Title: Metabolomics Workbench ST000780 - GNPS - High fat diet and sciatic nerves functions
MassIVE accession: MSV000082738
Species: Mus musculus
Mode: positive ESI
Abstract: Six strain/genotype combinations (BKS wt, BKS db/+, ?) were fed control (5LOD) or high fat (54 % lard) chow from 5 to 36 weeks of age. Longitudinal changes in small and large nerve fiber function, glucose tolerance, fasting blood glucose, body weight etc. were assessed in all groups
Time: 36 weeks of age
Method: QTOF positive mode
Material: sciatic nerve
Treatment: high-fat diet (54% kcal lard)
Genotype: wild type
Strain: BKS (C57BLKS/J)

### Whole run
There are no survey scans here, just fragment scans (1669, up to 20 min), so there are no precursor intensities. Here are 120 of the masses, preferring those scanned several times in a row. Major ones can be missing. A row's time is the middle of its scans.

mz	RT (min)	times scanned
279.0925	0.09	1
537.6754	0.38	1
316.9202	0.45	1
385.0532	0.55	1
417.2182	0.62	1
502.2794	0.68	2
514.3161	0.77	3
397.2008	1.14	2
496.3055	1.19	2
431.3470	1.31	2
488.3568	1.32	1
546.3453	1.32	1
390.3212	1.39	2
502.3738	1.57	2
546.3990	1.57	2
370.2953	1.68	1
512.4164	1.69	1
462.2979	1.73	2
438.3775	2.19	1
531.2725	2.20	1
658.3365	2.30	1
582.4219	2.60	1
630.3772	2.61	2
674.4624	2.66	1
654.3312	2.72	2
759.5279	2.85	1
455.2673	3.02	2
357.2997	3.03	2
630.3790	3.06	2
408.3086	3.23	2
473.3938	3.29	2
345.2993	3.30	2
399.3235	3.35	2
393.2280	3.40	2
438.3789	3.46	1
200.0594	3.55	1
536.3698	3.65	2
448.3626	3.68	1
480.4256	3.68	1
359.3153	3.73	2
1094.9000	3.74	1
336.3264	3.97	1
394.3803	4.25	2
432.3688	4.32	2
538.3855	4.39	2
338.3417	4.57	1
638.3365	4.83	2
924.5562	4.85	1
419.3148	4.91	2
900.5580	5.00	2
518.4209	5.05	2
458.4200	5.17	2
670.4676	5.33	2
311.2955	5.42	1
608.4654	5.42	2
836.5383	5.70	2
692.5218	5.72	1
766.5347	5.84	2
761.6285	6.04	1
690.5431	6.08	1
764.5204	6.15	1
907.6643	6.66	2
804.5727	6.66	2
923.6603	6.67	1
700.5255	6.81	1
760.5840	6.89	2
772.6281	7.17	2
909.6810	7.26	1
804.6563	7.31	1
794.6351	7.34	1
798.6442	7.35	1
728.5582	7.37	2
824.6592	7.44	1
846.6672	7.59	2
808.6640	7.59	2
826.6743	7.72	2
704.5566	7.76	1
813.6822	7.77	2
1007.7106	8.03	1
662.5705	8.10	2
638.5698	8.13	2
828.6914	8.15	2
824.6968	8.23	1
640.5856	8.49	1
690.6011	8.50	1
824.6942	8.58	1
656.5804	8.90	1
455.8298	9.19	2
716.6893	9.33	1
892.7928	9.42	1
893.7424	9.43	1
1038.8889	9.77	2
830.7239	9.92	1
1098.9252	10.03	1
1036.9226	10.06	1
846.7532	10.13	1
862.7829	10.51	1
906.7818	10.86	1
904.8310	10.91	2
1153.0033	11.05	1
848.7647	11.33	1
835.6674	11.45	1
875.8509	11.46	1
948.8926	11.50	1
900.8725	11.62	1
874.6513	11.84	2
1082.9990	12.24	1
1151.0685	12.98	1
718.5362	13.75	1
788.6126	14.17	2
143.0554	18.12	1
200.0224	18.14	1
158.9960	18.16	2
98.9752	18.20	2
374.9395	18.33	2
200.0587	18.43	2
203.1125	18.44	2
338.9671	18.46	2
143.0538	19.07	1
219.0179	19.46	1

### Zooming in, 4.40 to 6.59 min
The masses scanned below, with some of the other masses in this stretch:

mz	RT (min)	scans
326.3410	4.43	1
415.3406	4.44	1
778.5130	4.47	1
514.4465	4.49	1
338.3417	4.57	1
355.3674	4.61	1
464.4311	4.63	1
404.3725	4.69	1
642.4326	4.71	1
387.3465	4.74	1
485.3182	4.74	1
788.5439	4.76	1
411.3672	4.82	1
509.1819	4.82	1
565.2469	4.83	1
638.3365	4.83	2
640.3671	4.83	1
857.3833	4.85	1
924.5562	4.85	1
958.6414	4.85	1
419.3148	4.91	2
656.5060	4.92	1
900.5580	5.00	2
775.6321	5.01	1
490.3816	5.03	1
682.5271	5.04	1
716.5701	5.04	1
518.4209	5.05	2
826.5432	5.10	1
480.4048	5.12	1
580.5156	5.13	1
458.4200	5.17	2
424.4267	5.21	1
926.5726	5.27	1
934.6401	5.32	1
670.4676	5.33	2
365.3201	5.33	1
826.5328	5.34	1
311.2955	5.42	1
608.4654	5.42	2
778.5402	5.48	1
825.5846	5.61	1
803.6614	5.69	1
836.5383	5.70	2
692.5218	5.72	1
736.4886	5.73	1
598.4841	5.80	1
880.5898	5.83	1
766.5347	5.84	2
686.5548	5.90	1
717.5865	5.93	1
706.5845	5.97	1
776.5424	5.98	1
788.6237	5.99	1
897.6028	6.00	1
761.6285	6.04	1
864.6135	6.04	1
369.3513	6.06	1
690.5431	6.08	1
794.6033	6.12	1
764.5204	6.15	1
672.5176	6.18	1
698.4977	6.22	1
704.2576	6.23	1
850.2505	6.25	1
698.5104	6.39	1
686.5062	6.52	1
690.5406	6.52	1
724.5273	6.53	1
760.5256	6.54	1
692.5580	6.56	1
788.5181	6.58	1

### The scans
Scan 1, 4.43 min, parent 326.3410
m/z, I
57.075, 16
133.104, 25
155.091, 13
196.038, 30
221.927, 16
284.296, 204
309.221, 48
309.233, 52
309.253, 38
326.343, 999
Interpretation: Ion formula probably C21H44NO+.
Candidates for C21H43NO [M+H]+, with the chance of each:
N-propan-2-yloctadecanamide, CCCCCCCCCCCCCCCCCC(=O)NC(C)C (0.16)
16-methyl-N-propan-2-ylheptadecanamide, CC(C)CCCCCCCCCCCCCCC(=O)NC(C)C (0.05)
other (0.79)
Peak formulas, by exact mass:
284.296: C18H38NO+
326.343: precursor

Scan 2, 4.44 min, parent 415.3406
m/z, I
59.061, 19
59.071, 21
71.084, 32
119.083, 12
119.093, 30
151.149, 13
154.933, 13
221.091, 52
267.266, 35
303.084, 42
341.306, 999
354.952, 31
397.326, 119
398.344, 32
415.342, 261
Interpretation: Ion formula probably C24H47O5+. This scan alone may not settle the call.
Candidates for C24H48O6 [M+H-H2O]+, with the chance of each:
3-(2,3-Dihydroxypropoxy)-2-hydroxypropyl stearate, CCCCCCCCCCCCCCCCCC(=O)OCC(O)COCC(O)CO (0.14)
CC(C)CCCCCCCCCCCCCCC(=O)OCC(O)COCC(O)CO (0.03)
other (0.83)
Peak formulas, by exact mass:
341.306: C21H41O3+
415.342: precursor

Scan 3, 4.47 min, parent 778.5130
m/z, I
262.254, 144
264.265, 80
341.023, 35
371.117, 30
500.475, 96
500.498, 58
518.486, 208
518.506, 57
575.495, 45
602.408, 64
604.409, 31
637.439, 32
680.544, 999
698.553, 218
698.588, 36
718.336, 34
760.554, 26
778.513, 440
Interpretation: Tentatively the lipid SHexCer 34:2;O2 (C40H75NO11S, [M+H]+).
Peak formulas, by exact mass:
262.254: C18H32N+
602.408: C32H60NO7S+
680.544: C40H74NO7+
698.553: C40H76NO8+
778.513: precursor

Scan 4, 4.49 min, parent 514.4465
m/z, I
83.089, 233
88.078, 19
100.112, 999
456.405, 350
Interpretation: Ion formula probably C30H60NO5+. This scan alone may not settle the call.
Peak formulas, by exact mass:
100.112: C6H14N+
456.405: C27H54NO4+

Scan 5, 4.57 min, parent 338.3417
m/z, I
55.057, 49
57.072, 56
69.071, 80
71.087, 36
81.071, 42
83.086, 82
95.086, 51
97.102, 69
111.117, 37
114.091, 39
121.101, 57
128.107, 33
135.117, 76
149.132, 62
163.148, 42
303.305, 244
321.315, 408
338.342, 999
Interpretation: C22H43NO, seen as [M+H]+: FA 22:1 amide.
Peak formulas, by exact mass:
81.071: C6H9+
83.086: C6H11+
95.086: C7H11+
97.102: C7H13+
111.117: C8H15+
114.091: C6H12NO+
121.101: C9H13+
128.107: C7H14NO+
135.117: C10H15+
149.132: C11H17+
163.148: C12H19+
303.305: C22H39+
321.315: C22H41O+
338.342: precursor

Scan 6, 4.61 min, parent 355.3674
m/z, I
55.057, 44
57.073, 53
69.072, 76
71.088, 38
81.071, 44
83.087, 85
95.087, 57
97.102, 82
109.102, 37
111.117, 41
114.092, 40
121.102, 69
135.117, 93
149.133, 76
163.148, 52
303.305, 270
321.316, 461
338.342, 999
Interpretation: Elutes with scan 5, and the two masses fit one molecule, C22H43NO, as [M+H]+ there and [M+NH4]+ here. So this ion is probably C22H47N2O+.
Peak formulas, by exact mass:
111.117: C8H15+
121.102: C9H13+
135.117: C10H15+
149.133: C11H17+
163.148: C12H19+
338.342: C22H44NO+

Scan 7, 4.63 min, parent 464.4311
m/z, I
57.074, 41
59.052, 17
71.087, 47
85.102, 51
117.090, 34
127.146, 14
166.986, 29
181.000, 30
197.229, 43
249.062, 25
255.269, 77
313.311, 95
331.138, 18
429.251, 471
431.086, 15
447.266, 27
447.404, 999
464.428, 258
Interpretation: Mass differences fit NH3 to 447.404. Low-mass fragments fit 85.102 C6H13+.

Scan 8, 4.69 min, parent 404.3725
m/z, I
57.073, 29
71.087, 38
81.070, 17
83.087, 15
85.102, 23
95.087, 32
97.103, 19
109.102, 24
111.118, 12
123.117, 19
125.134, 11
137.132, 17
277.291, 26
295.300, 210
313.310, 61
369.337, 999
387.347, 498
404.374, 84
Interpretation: Tentatively the lipid MG 20:0 (C23H46O4, [M+NH4]+).
Peak formulas, by exact mass:
295.300: C20H39O+
313.310: C20H41O2+
369.337: C23H45O3+
387.347: C23H47O4+
404.374: precursor

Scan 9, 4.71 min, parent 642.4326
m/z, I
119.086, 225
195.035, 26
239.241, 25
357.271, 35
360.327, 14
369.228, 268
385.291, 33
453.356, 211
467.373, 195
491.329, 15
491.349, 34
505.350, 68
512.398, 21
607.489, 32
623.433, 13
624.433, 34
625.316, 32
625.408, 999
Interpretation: Mass differences fit NH3 to 625.408. Low-mass fragments fit 119.086 C9H11+.

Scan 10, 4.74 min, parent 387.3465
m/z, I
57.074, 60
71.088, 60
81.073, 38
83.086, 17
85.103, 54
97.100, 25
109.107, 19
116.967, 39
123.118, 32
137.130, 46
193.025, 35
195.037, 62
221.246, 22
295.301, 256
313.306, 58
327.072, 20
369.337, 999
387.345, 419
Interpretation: Appears at about the same time as scan 8, and the two masses fit one molecule, C23H46O4, as [M+NH4]+ there and [M+H]+ here. Tentatively the lipid MG 20:0 (C23H46O4, [M+H]+). This scan alone may not settle the call.
Peak formulas, by exact mass:
295.301: C20H39O+
369.337: C23H45O3+
387.345: precursor

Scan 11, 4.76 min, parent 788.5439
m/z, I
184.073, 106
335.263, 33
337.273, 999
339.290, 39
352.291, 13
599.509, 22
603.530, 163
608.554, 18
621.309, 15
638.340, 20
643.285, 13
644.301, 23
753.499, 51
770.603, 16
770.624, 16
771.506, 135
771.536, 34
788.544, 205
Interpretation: Probably PS 36:2, C42H78NO10P, as [M+H]+.
Peak formulas, by exact mass:
184.073: C5H15NO4P+
337.273: C21H37O3+
788.544: precursor

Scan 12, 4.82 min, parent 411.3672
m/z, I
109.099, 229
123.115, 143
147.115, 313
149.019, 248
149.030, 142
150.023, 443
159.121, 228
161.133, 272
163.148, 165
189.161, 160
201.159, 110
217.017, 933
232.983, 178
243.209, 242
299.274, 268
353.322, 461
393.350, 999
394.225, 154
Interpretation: Low-mass fragments fit 163.148 C12H19+, 161.133 C12H17+.

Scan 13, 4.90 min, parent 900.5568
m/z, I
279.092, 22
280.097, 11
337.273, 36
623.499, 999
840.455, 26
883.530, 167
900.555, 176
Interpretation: [M+NH4]+ of PI 38:6, C47H79O13P (rule-based lipid annotation).
Peak formulas, by exact mass:
883.530: C47H80O13P+
900.555: precursor

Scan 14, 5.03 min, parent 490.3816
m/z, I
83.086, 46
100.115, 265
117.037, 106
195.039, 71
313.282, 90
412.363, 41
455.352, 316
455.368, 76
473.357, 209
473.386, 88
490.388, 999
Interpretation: Mass differences fit NH3 to 473.357. Low-mass fragments fit 83.086 C6H11+.

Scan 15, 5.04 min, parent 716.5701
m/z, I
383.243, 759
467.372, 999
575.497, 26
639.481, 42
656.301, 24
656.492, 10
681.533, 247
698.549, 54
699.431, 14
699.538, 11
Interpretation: Mass differences fit H2O + NH3 to 681.533. Formula candidates: C40H78NO9+, score 0.15.

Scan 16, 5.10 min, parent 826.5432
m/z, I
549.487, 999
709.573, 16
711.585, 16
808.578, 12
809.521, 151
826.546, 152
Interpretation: Fragments are those of a phosphatidylinositol. Mass fits PI 32:1, C41H77O13P, as [M+NH4]+.
Peak formulas, by exact mass:
549.487: C35H65O4+
809.521: C41H78O13P+
826.546: precursor

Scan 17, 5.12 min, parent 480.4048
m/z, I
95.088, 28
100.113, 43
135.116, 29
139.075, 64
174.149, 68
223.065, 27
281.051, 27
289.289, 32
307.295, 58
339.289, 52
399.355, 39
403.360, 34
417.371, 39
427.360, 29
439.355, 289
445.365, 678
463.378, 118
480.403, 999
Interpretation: C29H54NO4+; most likely C29H50O4 as [M+NH4]+. No structure assigned.
Peak formulas, by exact mass:
135.116: C10H15+
139.075: C8H11O2+
174.149: C9H20NO2+
289.289: C21H37+
339.289: C21H39O3+
417.371: C28H49O2+
427.360: C29H47O2+
445.365: C29H49O3+
463.378: C29H51O4+
480.403: precursor

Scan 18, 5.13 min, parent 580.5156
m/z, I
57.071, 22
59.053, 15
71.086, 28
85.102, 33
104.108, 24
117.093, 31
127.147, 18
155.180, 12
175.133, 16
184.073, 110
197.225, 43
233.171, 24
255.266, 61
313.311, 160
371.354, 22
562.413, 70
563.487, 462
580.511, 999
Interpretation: Low-mass fragments fit 104.108 C5H14NO+, 85.102 C6H13+, 71.086 C5H11+.

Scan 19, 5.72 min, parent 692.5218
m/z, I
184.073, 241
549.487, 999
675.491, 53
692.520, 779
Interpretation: Tentatively the lipid PC 29:0 (C37H74NO8P, [M+H]+).
Peak formulas, by exact mass:
184.073: C5H15NO4P+
549.487: C35H65O4+
675.491: C37H72O8P+
692.520: precursor

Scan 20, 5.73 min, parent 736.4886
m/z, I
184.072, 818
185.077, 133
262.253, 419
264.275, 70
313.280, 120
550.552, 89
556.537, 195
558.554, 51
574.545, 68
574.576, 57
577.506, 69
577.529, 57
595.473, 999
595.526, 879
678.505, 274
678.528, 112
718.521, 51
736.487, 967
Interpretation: Appears at about the same time as scan 19, and the two masses fit one molecule, C37H74NO8P, as [M+H]+ there and [M+2Na-H]+ here. Without that clue: The ion is C41H71NO8P+.
Peak formulas, by exact mass:
184.072: C5H15NO4P+
262.253: C18H32N+
595.473: C39H63O4+
736.487: precursor

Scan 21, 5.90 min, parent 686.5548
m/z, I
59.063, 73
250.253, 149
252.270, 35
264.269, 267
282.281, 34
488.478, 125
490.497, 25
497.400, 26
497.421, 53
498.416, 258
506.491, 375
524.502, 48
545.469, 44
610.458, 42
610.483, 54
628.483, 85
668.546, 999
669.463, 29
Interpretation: Tentatively the lipid HexCer 33:1;O2 (C39H75NO8, [M+H]+).
Peak formulas, by exact mass:
250.253: C17H32N+
264.269: C18H34N+
497.421: C30H57O5+
498.416: C29H56NO5+
506.491: C33H64NO2+
524.502: C33H66NO3+
668.546: C39H74NO7+

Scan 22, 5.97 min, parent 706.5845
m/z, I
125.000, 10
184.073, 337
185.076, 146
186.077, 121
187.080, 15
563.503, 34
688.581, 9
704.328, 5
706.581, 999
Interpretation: Formula candidates: C38H81N3O6P+, score 0.23.

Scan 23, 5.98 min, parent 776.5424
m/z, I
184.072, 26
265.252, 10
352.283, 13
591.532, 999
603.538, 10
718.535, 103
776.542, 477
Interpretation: [M+H]+ of PS 35:1, C41H78NO10P (rule-based lipid annotation).
Peak formulas, by exact mass:
591.532: C38H71O4+
718.535: C39H77NO8P+
776.542: precursor

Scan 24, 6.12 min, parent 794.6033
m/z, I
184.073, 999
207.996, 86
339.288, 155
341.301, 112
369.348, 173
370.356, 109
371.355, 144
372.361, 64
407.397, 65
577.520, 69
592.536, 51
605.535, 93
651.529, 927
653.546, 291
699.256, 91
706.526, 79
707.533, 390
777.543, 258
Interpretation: Lipid: PC O-38:5 (C46H84NO7P, [M+H]+).
Peak formulas, by exact mass:
184.073: C5H15NO4P+
339.288: C21H39O3+
371.355: C26H45N+•
372.361: C26H46N+
577.520: C37H69O4+
707.533: C42H76O6P+

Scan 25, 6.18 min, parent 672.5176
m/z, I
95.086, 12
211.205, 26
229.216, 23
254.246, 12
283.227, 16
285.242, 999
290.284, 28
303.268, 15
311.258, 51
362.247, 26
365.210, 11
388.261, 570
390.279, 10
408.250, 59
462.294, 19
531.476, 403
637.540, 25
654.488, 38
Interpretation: Formula candidates: C41H70NO6+, score 0.40.

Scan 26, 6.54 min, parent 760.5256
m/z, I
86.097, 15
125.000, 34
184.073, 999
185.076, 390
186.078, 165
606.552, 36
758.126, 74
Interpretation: ether phosphatidylcholine; PC O-36:8; C44H74NO7P; [M+H]+.
Peak formulas, by exact mass:
184.073: C5H15NO4P+

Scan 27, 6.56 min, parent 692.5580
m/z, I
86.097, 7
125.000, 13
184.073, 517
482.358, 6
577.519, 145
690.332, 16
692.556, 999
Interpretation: ether phosphatidylcholine; PC O-30:0; C38H78NO7P; [M+H]+.
Peak formulas, by exact mass:
184.073: C5H15NO4P+
577.519: C37H69O4+
692.556: precursor

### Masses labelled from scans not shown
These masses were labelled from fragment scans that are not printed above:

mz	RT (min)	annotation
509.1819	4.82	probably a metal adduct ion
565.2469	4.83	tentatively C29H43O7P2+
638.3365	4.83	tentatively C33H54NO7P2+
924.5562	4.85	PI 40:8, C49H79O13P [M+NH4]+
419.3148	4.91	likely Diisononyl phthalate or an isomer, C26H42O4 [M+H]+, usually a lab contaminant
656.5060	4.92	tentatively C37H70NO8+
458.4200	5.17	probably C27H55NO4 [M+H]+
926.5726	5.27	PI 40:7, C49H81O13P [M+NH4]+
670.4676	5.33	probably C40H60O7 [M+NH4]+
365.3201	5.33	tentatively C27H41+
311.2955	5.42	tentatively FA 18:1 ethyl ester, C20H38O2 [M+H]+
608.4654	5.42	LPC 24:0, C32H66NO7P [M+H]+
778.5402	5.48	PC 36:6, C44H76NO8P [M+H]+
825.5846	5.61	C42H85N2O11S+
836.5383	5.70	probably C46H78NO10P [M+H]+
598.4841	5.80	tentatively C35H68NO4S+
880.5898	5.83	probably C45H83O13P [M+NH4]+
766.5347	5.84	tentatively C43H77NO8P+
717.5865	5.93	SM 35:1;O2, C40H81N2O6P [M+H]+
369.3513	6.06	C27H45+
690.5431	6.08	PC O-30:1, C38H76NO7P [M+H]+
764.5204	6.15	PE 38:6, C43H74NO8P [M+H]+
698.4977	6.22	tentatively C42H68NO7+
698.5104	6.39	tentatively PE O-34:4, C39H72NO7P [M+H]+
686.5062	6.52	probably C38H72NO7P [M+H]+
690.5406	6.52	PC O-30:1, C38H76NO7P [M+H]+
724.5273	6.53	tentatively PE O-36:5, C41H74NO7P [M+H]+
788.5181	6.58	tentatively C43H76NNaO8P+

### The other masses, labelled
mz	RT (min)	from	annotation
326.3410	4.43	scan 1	tentatively C21H44NO+
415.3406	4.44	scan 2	tentatively C24H47O5+
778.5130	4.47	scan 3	tentatively SHexCer 34:2;O2, C40H75NO11S [M+H]+
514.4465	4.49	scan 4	tentatively C30H60NO5+
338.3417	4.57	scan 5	putatively FA 22:1 amide, C22H43NO [M+H]+, usually a lab contaminant
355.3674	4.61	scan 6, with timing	probably [M+NH4]+ of the molecule that gives 338.3417 (putatively FA 22:1 amide), usually a lab contaminant
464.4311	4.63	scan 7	not assigned
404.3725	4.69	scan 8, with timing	probably [M+NH4]+ of the molecule that gives 387.3465 (tentatively MG 20:0)
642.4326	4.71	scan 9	not assigned
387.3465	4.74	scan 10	tentatively MG 20:0, C23H46O4 [M+H]+
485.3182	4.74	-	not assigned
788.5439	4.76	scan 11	likely PS 36:2, C42H78NO10P [M+H]+
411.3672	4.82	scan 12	not assigned
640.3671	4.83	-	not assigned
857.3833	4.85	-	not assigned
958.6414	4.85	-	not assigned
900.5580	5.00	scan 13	PI 38:6, C47H79O13P [M+NH4]+
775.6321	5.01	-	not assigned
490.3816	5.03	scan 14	not assigned
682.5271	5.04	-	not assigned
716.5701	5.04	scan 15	not assigned
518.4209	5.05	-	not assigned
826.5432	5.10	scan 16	PI 32:1, C41H77O13P [M+NH4]+
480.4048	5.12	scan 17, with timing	probably C29H50O4 [M+NH4]+, though it may just be [M+Na]+ of the molecule that gives 458.4200 (C27H55NO4)
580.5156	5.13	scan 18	not assigned
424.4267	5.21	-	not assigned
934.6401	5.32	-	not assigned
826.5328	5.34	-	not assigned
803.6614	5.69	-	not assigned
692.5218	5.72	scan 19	tentatively PC 29:0, C37H74NO8P [M+H]+
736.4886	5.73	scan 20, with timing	C41H71NO8P+, though it may just be [M+2Na-H]+ of the molecule that gives 692.5218 (tentatively PC 29:0)
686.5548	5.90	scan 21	tentatively HexCer 33:1;O2, C39H75NO8 [M+H]+
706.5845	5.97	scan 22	not assigned
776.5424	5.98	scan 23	PS 35:1, C41H78NO10P [M+H]+
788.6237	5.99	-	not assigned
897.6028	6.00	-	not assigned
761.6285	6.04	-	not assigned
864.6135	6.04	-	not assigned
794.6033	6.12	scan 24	PC O-38:5, C46H84NO7P [M+H]+
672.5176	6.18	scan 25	not assigned
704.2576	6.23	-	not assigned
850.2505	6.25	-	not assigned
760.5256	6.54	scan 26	PC O-36:8, C44H74NO7P [M+H]+
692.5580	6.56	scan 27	PC O-30:0, C38H78NO7P [M+H]+

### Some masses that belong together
- At 4.57 min, 2 masses probably come from one molecule, putatively FA 22:1 amide (C22H43NO), usually a lab contaminant: 338.3417 [M+H]+ and 355.3674 [M+NH4]+.
- At 4.74 min, 2 masses probably come from one molecule, tentatively MG 20:0 (C23H46O4): 387.3465 [M+H]+ and 404.3725 [M+NH4]+.